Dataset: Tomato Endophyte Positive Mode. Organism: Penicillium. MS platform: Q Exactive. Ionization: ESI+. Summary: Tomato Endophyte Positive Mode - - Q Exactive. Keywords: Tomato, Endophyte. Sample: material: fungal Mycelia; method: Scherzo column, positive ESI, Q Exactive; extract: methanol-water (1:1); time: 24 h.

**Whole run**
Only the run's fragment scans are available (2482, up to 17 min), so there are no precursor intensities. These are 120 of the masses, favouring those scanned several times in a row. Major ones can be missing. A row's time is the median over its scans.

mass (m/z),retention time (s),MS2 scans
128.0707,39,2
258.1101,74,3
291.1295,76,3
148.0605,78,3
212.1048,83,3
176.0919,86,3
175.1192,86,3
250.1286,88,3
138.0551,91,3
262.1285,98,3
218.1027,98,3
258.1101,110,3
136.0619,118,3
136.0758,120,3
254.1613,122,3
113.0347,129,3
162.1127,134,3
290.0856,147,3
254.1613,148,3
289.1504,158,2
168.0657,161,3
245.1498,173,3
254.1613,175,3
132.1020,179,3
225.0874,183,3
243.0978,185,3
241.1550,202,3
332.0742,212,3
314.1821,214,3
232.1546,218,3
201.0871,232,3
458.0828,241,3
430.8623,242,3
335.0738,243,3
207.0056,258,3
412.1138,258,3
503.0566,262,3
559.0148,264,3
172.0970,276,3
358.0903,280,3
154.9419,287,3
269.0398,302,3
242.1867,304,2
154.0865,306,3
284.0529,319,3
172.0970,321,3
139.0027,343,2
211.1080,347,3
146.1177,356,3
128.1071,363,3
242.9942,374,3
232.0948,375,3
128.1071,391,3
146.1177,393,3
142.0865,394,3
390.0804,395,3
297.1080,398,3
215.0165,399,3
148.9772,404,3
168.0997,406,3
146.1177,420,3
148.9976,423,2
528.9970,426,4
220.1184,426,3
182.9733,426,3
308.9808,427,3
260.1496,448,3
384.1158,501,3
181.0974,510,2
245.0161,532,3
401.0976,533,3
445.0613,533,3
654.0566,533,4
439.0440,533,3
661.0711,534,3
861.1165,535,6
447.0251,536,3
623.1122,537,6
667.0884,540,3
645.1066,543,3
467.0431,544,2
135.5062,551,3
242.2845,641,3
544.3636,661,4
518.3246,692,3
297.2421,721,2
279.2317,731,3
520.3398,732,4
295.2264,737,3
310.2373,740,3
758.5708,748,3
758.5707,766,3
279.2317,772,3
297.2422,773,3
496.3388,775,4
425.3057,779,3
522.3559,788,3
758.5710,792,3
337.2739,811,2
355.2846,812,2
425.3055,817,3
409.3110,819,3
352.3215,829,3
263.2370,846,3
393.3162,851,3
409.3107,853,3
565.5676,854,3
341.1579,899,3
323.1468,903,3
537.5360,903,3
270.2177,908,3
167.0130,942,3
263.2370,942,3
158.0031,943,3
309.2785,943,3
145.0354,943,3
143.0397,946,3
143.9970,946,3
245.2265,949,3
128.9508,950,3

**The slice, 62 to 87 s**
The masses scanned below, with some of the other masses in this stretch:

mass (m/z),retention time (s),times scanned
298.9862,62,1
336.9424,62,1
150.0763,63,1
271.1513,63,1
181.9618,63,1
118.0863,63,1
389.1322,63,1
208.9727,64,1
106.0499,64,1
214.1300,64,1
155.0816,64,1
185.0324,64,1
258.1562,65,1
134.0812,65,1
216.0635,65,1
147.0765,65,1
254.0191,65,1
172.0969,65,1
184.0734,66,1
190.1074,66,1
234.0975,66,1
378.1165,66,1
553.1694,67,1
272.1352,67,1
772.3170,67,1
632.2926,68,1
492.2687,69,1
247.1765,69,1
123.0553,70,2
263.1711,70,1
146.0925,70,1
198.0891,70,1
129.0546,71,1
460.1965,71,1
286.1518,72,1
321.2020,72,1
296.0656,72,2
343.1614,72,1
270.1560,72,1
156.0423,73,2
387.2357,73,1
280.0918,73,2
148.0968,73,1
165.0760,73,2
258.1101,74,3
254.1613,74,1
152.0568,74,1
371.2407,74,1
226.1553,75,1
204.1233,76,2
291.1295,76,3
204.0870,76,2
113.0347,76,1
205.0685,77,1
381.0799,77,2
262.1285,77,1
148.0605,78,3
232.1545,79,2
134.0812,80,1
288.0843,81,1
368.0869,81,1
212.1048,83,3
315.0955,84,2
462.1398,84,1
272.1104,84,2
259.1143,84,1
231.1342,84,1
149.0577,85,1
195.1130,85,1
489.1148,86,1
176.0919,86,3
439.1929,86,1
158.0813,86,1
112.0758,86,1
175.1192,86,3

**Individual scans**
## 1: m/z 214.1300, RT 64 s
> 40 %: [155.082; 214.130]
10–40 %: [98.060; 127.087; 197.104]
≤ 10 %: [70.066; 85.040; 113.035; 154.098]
Likely formula C8H15N5O2 ([M+H]+, ion C8H16N5O2+). (p = 1.00). Class: Carboxylic acids and derivatives.
Peak formulas, by exact mass: 214.130 = C8H16N5O2+ precursor | 197.104 = C8H13N4O2+ (loss of NH3) | 155.082 = C7H11N2O2+ (loss of CH5N3) | 154.098 = C7H12N3O+ (loss of CH4N2O) | 127.087 = C6H11N2O+ (loss of C2H5N3O) | 98.060 = C5H8NO+ | 85.040 = C3H5N2O+
Structure candidates for C8H15N5O2 [M+H]+, most likely first: 2-[3-[(2S)-3,6-dioxopiperazin-2-yl]propyl]guanidine, NC(N)=NCCCC1NC(=O)CNC1=O 46% | none of these 54%

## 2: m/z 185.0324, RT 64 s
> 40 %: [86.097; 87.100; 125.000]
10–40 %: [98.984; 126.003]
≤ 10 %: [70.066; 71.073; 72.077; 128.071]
Tentative composition C5H10KN2O3+. This ion alone may not settle the call.

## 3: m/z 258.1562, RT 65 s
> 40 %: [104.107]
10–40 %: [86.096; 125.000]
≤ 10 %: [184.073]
By mass alone: 104.107 C5H14NO+, 86.096 C5H12N+. Commonly read as 104.107 (choline), though other structures fit.

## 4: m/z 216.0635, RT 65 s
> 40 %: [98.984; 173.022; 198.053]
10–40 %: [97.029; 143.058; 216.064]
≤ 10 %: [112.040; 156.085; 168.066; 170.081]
[M+H]+ of C5H14NO6P, probably glycerol-3-phosphoethanolamine, NCCOP(=O)(O)OCC(O)CO. (p = 0.90).
Peak formulas, by exact mass: 216.064 = C5H15NO6P+ precursor | 198.053 = C5H13NO5P+ (loss of H2O) | 173.022 = C3H10O6P+ (loss of C2H5N) | 112.040 = C5H6NO2+ | 98.984 = H4O4P+ | 97.029 = C5H5O2+
Structure candidates for C5H14NO6P [M+H]+, most likely first: glycerol-3-phosphoethanolamine, NCCOP(=O)(O)OCC(O)CO 90% | none of these 10%

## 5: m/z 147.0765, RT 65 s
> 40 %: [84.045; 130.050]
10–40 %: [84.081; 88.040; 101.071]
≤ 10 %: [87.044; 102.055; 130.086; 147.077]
[M+H]+ of Glutamine (C5H10N2O3); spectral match. N=C(O)CCC(N)C(=O)O.
Peak formulas, by exact mass: 147.077 = C5H11N2O3+ precursor | 130.050 = C5H8NO3+ (loss of NH3) | 102.055 = C4H8NO2+ (loss of CH3NO) | 101.071 = C4H9N2O+ (loss of CH2O2) | 84.045 = C4H6NO+ (loss of CH5NO2)

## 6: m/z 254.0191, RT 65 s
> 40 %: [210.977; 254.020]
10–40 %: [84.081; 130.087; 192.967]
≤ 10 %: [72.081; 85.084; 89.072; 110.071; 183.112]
Appears at about the same time as scan 4, and together they fit one molecule, C5H14NO6P, as [M+H]+ there and [M+K]+ here. [M+K]+ of C5H14NO6P, probably glycerol-3-phosphoethanolamine, NCCOP(=O)(O)OCC(O)CO. This ion alone may not settle the call. (p = 0.85).
Peak formulas, by exact mass: 254.020 = C5H14KNO6P+ precursor | 210.977 = C3H9KO6P+ (loss of C2H5N) | 192.967 = C3H7KO5P+ (loss of C2H7NO) | 84.081 = C5H10N+ | 72.081 = C4H10N+

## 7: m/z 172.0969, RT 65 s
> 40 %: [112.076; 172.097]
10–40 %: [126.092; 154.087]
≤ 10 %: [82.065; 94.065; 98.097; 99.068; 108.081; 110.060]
The ion is C8H14NO3+. (p = 1.00).
Peak formulas, by exact mass: 172.097 = C8H14NO3+ precursor | 154.087 = C8H12NO2+ (loss of H2O) | 126.092 = C7H12NO+ (loss of CH2O2) | 112.076 = C6H10NO+ (loss of C2H4O2) | 94.065 = C6H8N+ (loss of C2H6O3)

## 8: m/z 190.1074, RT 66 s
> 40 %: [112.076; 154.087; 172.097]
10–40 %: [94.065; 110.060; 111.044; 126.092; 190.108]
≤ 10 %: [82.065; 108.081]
The ion is C8H16NO4+. (p = 0.99).
Peak formulas, by exact mass: 190.108 = C8H16NO4+ precursor | 172.097 = C8H14NO3+ (loss of H2O) | 154.087 = C8H12NO2+ (loss of 2 H2O) | 126.092 = C7H12NO+ (loss of CH2O2 + H2O) | 112.076 = C6H10NO+ (loss of C2H6O3) | 111.044 = C6H7O2+ | 110.060 = C6H8NO+ | 108.081 = C7H10N+ | 94.065 = C6H8N+ | 82.065 = C5H8N+

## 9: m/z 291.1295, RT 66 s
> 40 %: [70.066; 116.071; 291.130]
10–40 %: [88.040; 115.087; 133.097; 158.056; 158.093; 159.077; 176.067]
Neutral formula C10H18N4O6 ([M+H]+); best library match Argininosuccinic acid, SMILES N=C(NCCCC(N)C(=O)O)NC(CC(=O)O)C(=O)O.
Peak formulas, by exact mass: 291.130 = C10H19N4O6+ precursor | 176.067 = C5H10N3O4+ (piece *NC(=N)NC(CC(=O)O)C(=O)O) | 159.077 = C6H11N2O3+ | 158.056 = C5H8N3O3+ | 133.097 = C5H13N2O2+ (piece *NCCCC(N)C(=O)O) | 116.071 = C5H10NO2+ (piece *CCCC(N)C(=O)O) | 115.087 = C5H11N2O+ | 88.040 = C3H6NO2+ | 70.066 = C4H8N+

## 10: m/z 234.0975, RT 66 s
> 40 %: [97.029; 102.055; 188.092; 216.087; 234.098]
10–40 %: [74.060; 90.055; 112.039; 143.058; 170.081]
The ion is C9H16NO6+. (p = 1.00).
Peak formulas, by exact mass: 234.098 = C9H16NO6+ precursor | 216.087 = C9H14NO5+ (loss of H2O) | 188.092 = C8H14NO4+ (loss of CH2O2) | 170.081 = C8H12NO3+ (loss of CH2O2 + H2O) | 112.039 = C5H6NO2+ | 102.055 = C4H8NO2+ | 97.029 = C5H5O2+ | 90.055 = C3H8NO2+ | 74.060 = C3H8NO+

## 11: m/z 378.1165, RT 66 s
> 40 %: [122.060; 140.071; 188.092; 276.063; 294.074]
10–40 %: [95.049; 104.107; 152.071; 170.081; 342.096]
Tentative composition C11H25NO11P+. (p = 0.66).
Peak formulas, by exact mass: 342.096 = C11H21NO9P+ (loss of 2 H2O) | 294.074 = C10H17NO7P+ | 276.063 = C10H15NO6P+ | 188.092 = C8H14NO4+ | 170.081 = C8H12NO3+ | 152.071 = C8H10NO2+ | 140.071 = C7H10NO2+ | 122.060 = C7H8NO+ | 104.107 = C5H14NO+ | 95.049 = C6H7O+
Structure candidates for C11H24NO11P [M+H]+, most likely first: O=P(O)(OCCNC1C(O)OC(CO)C(O)C1O)OCC(O)CO (in silico) 15% | none of these 85%

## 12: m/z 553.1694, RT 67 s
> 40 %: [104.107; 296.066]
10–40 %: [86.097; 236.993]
By mass alone: 104.107 C5H14NO+, 86.097 C5H12N+. Commonly read as 104.107 (choline), though other structures fit.

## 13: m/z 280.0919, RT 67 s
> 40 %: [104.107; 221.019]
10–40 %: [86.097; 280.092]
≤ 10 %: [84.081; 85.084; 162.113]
Best structure, with high confidence: Glycero-3-phosphocholine, C[N+](C)(C)CCOP(=O)([O-])OCC(O)CO (C8H20NO6P, [M+Na]+). (p = 0.98).
Peak formulas, by exact mass: 280.092 = C8H20NNaO6P+ precursor | 221.019 = C5H11NaO6P+ (piece *CCOP(=O)([O-])OCC(O)CO) | 162.113 = C7H16NO3+ | 104.107 = C5H14NO+ choline | 86.097 = C5H12N+ | 84.081 = C5H10N+
Structure candidates for C8H20NO6P [M+Na]+, most likely first: Glycero-3-phosphocholine, C[N+](C)(C)CCOP(=O)([O-])OCC(O)CO 98% | none of these 2%

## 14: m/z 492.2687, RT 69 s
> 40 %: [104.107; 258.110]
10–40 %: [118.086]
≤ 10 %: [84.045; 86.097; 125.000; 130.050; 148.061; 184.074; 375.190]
By mass alone: 118.086 C5H12NO2+, 104.107 C5H14NO+. Commonly read as 104.107 (choline), though other structures fit.

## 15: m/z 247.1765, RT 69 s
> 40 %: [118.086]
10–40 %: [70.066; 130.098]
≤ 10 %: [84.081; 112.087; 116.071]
Tentative formulas, best first: C10H23N4O3+, score 0.73. Top candidate: [M+H]+ of C10H22N4O3. Assuming C10H23N4O3+: assigned product ions: 130.098 C5H12N3O+, 118.086 C5H12NO2+, 112.087 C5H10N3+, 70.066 C4H8N+.

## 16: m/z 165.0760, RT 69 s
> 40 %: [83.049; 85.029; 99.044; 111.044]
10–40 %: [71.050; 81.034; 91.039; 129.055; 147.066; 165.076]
The ion is C6H13O5+. (p = 1.00).
Peak formulas, by exact mass: 165.076 = C6H13O5+ precursor | 147.066 = C6H11O4+ (loss of H2O) | 129.055 = C6H9O3+ (loss of 2 H2O) | 111.044 = C6H7O2+ (loss of 3 H2O) | 99.044 = C5H7O2+ | 91.039 = C3H7O3+ (loss of C3H6O2) | 85.029 = C4H5O2+ | 83.049 = C5H7O+ | 81.034 = C5H5O+ | 71.050 = C4H7O+ (loss of C2H6O4)

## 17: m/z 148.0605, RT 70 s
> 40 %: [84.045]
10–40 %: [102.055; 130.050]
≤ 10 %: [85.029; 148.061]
Best structure, with high confidence: glutamic acid, NC(CCC(=O)O)C(=O)O (C5H9NO4, [M+H]+). (p = 0.94).
Peak formulas, by exact mass: 148.061 = C5H10NO4+ precursor | 130.050 = C5H8NO3+ (loss of H2O) | 102.055 = C4H8NO2+ (loss of CH2O2) | 84.045 = C4H6NO+ (loss of CH2O2 + H2O)
Structure candidates for C5H9NO4 [M+H]+, most likely first: glutamic acid, NC(CCC(=O)O)C(=O)O 94% | none of these 6%

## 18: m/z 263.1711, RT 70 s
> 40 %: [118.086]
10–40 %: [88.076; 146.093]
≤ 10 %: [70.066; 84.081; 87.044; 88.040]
Tentative formulas, best first: C10H23N4O4+, score 0.53. Top candidate: [M+H]+ of C10H22N4O4. Assuming C10H23N4O4+: assigned ions: 146.093 C5H12N3O2+, 118.086 C5H12NO2+, 88.076 C4H10NO+.

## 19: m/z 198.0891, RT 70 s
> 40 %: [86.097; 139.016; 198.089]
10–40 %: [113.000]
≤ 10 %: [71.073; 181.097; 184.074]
The ion is C6H17NO4P+. (p = 1.00).
Peak formulas, by exact mass: 198.089 = C6H17NO4P+ precursor | 184.074 = C5H15NO4P+ (loss of CH2) | 139.016 = C3H8O4P+ (loss of C3H9N) | 113.000 = CH6O4P+ (loss of C5H11N) | 86.097 = C5H12N+

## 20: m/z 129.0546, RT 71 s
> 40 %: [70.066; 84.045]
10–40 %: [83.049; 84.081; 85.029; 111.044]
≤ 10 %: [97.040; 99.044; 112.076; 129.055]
Losses from the precursor: H2O to 111.044, CH2O2 to 83.049. By mass alone: 111.044 C6H7O2+, 97.040 C4H5N2O+, 85.029 C4H5O2+, 84.045 C4H6NO+, 83.049 C5H7O+. Commonly read as 84.045 (glutamate or glutamine fragment), though other structures fit.

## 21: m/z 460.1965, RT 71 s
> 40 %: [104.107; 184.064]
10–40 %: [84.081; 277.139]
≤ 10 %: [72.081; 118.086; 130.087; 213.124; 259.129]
By mass alone: 130.087 C6H12NO2+, 118.086 C5H12NO2+, 104.107 C5H14NO+, 84.081 C5H10N+, 72.081 C4H10N+. Commonly read as 104.107 (choline), 84.081 (lysine or pipecolate immonium), though other structures fit.

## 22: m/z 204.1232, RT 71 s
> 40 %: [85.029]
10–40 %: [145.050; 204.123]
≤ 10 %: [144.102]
The ion is C9H18NO4+. (p = 1.00). Class: Carboxylic acids and derivatives.
Peak formulas, by exact mass: 204.123 = C9H18NO4+ precursor | 145.050 = C6H9O4+ (loss of C3H9N) | 85.029 = C4H5O2+

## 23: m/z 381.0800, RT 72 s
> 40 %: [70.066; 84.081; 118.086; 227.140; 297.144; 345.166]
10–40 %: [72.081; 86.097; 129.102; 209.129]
By mass alone: 129.102 C6H13N2O+, 118.086 C5H12NO2+, 86.097 C5H12N+, 84.081 C5H10N+, 72.081 C4H10N+, 70.066 C4H8N+. Commonly read as 86.097 (leucine or isoleucine immonium), 84.081 (lysine or pipecolate immonium), 70.066 (proline immonium), though other structures fit.

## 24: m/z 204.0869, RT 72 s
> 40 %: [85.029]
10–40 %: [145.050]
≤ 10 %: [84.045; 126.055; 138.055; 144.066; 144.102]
The ion is C8H14NO5+. (p = 0.92).
Peak formulas, by exact mass: 145.050 = C6H9O4+ (loss of C2H5NO) | 138.055 = C7H8NO2+ | 126.055 = C6H8NO2+ (loss of C2H6O3) | 85.029 = C4H5O2+ | 84.045 = C4H6NO+

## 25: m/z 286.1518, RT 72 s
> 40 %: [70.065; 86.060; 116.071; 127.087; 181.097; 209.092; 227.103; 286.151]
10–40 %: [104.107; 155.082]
Likely formula C11H19N5O4 ([M+H]+, ion C11H20N5O4+). (p = 0.83). Class: Carboxylic acids and derivatives.
Peak formulas, by exact mass: 286.151 = C11H20N5O4+ precursor | 227.103 = C10H15N2O4+ (loss of CH5N3) | 209.092 = C10H13N2O3+ (loss of CH7N3O) | 181.097 = C9H13N2O2+ | 155.082 = C7H11N2O2+ | 127.087 = C6H11N2O+ | 116.071 = C5H10NO2+ | 104.107 = C5H14NO+ | 86.060 = C4H8NO+ | 70.065 = C4H8N+

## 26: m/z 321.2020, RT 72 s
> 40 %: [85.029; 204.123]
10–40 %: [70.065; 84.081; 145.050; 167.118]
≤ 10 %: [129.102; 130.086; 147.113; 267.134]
Tentative composition C14H29N2O6+. (p = 0.67).
Peak formulas, by exact mass: 204.123 = C9H18NO4+ | 167.118 = C9H15N2O+ | 147.113 = C6H15N2O2+ | 145.050 = C6H9O4+ | 130.086 = C6H12NO2+ | 129.102 = C6H13N2O+ | 85.029 = C4H5O2+ | 84.081 = C5H10N+ | 70.065 = C4H8N+

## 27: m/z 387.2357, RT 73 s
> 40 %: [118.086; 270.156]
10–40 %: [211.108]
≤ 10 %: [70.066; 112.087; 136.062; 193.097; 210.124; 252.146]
By mass alone: 118.086 C5H12NO2+.

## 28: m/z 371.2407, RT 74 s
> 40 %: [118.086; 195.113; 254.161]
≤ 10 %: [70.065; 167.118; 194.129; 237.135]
By mass alone: 118.086 C5H12NO2+.

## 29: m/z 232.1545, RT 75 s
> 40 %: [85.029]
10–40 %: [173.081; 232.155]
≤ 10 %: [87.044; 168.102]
[M+H]+ of CAR 4:0, C11H21NO4 (rule-based lipid annotation).
Peak formulas, by exact mass: 232.155 = C11H22NO4+ precursor | 173.081 = C8H13O4+ (loss of C3H9N) | 85.029 = C4H5O2+

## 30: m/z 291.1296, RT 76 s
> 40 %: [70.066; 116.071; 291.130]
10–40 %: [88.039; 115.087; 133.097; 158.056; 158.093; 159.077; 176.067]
Argininosuccinic acid, C10H18N4O6, [M+H]+, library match (level 2). SMILES N=C(NCCCC(N)C(=O)O)NC(CC(=O)O)C(=O)O Regioisomers cannot be ruled out by MS2.
Peak formulas, by exact mass: 291.130 = C10H19N4O6+ precursor | 176.067 = C5H10N3O4+ (piece *NC(=N)NC(CC(=O)O)C(=O)O) | 159.077 = C6H11N2O3+ | 158.056 = C5H8N3O3+ | 133.097 = C5H13N2O2+ (piece *NCCCC(N)C(=O)O) | 116.071 = C5H10NO2+ (piece *CCCC(N)C(=O)O) | 115.087 = C5H11N2O+ | 88.039 = C3H6NO2+ | 70.066 = C4H8N+

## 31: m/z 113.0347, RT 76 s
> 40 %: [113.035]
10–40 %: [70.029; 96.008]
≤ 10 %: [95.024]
[M+H]+ of C4H4N2O2, probably Uracil, O=c1cc[nH]c(=O)[nH]1. (p = 0.80).
Peak formulas, by exact mass: 113.035 = C4H5N2O2+ precursor | 96.008 = C4H2NO2+ (loss of NH3) | 95.024 = C4H3N2O+ (loss of H2O) | 70.029 = C3H4NO+ (loss of HNCO)
Structure candidates for C4H4N2O2 [M+H]+, most likely first: Uracil, O=c1cc[nH]c(=O)[nH]1 80% | none of these 20%

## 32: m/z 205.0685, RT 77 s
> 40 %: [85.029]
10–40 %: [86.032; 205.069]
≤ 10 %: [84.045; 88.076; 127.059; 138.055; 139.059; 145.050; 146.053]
Likely Mannitol, OCC(O)C(O)C(O)C(O)CO or a close isomer (C6H14O6, [M+Na]+). (p = 0.79).
Peak formulas, by exact mass: 205.069 = C6H14NaO6+ precursor | 145.050 = C6H9O4+ | 85.029 = C4H5O2+

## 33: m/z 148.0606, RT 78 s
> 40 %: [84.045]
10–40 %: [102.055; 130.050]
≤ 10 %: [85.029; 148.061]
Best structure, with high confidence: glutamic acid, NC(CCC(=O)O)C(=O)O (C5H9NO4, [M+H]+). (p = 0.94).
Peak formulas, by exact mass: 148.061 = C5H10NO4+ precursor | 130.050 = C5H8NO3+ (loss of H2O) | 102.055 = C4H8NO2+ (loss of CH2O2) | 84.045 = C4H6NO+ (loss of CH2O2 + H2O)
Structure candidates for C5H9NO4 [M+H]+, most likely first: glutamic acid, NC(CCC(=O)O)C(=O)O 94% | none of these 6%

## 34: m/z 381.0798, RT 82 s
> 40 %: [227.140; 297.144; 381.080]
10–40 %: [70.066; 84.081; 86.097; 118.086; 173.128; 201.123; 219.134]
By mass alone: 118.086 C5H12NO2+, 86.097 C5H12N+, 84.081 C5H10N+, 70.066 C4H8N+. Commonly read as 86.097 (leucine or isoleucine immonium), 84.081 (lysine or pipecolate immonium), 70.066 (proline immonium), though other structures fit.

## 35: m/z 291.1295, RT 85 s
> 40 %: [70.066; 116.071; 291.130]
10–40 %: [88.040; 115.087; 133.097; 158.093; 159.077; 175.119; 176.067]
Tentative: Argininosuccinic acid (C10H18N4O6, [M+H]+), N=C(NCCCC(N)C(=O)O)NC(CC(=O)O)C(=O)O, or a close isomer.
Peak formulas, by exact mass: 291.130 = C10H19N4O6+ precursor | 176.067 = C5H10N3O4+ | 159.077 = C6H11N2O3+ | 133.097 = C5H13N2O2+ | 116.071 = C5H10NO2+ | 115.087 = C5H11N2O+ | 88.040 = C3H6NO2+ | 70.066 = C4H8N+

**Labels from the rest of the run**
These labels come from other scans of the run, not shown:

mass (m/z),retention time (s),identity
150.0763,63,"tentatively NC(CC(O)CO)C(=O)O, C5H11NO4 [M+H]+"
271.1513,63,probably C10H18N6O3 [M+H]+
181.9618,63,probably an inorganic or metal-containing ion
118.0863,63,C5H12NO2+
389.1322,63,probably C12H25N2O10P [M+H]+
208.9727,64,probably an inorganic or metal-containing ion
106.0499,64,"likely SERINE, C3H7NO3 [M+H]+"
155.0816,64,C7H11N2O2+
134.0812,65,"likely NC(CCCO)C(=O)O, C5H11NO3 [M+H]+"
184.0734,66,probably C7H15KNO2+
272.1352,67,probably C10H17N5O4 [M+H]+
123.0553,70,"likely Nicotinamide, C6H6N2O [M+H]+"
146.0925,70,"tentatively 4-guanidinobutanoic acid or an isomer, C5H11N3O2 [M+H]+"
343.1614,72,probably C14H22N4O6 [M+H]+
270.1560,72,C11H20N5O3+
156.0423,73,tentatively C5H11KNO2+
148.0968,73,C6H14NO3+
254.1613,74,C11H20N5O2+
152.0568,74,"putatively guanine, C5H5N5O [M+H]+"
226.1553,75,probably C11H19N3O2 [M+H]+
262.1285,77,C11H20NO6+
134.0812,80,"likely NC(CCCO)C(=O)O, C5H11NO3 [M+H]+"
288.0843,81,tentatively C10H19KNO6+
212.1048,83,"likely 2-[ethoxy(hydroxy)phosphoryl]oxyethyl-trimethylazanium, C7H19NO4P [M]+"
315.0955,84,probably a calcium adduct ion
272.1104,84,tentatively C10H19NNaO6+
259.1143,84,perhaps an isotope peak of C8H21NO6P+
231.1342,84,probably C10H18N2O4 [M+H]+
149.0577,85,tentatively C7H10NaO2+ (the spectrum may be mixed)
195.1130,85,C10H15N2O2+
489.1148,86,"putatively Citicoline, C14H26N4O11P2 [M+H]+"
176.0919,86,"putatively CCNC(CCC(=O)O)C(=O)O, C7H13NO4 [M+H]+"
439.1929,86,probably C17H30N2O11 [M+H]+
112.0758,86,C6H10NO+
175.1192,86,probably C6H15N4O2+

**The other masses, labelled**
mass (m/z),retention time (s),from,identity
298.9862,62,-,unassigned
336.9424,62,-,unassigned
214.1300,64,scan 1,probably C8H15N5O2 [M+H]+
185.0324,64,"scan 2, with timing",probably [M+K]+ of the molecule that gives 147.0765 (putatively Glutamine)
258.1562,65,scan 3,unassigned
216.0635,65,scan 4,"likely glycerol-3-phosphoethanolamine, C5H14NO6P [M+H]+"
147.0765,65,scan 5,"putatively Glutamine, C5H10N2O3 [M+H]+"
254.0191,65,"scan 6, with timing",probably [M+K]+ of the molecule that gives 216.0635 (likely glycerol-3-phosphoethanolamine)
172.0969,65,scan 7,C8H14NO3+
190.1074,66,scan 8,C8H16NO4+
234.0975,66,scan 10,C9H16NO6+
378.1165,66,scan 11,tentatively C11H25NO11P+
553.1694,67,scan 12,unassigned
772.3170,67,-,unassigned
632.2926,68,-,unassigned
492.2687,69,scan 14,unassigned
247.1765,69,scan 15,unassigned
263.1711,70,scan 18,unassigned
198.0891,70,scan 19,C6H17NO4P+
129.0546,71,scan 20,unassigned
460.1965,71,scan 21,unassigned
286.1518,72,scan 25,probably C11H19N5O4 [M+H]+
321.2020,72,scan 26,tentatively C14H29N2O6+
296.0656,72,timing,probably [M+K]+ of the molecule that gives 280.0918 (Glycero-3-phosphocholine)
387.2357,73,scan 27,unassigned
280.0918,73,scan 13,"Glycero-3-phosphocholine, C8H20NO6P [M+Na]+"
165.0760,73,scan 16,C6H13O5+
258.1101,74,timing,probably [M+H]+ of the molecule that gives 280.0918 (Glycero-3-phosphocholine)
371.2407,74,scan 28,unassigned
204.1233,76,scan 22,C9H18NO4+
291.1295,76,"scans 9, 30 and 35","putatively Argininosuccinic acid, C10H18N4O6 [M+H]+"
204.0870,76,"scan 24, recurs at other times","C8H14NO5+ (perhaps background, or a peak's tail)"
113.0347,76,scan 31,"likely Uracil, C4H4N2O2 [M+H]+"
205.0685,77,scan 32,"likely Mannitol or an isomer, C6H14O6 [M+Na]+"
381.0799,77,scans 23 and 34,unassigned
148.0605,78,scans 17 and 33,"glutamic acid, C5H9NO4 [M+H]+"
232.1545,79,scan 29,"CAR 4:0, C11H21NO4 [M+H]+"
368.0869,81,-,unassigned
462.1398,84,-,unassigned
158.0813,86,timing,probably [M+H-H2O]+ of the molecule that gives 176.0919 (putatively CCNC(CCC(=O)O)C(=O)O)

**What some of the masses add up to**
- At 65 s, 2 masses probably come from one molecule, likely glycerol-3-phosphoethanolamine (C5H14NO6P): 216.0635 [M+H]+ and 254.0191 [M+K]+.
- At 65 s, 2 masses probably come from one molecule, putatively Glutamine (C5H10N2O3): 147.0765 [M+H]+ and 185.0324 [M+K]+.
- At 73 s, 3 masses probably come from one molecule, Glycero-3-phosphocholine (C8H20NO6P): 280.0918 [M+Na]+, 258.1101 [M+H]+ and 296.0656 [M+K]+.
- At 86 s, 2 masses probably come from one molecule, putatively CCNC(CCC(=O)O)C(=O)O (C7H13NO4): 176.0919 [M+H]+ and 158.0813 [M+H-H2O]+.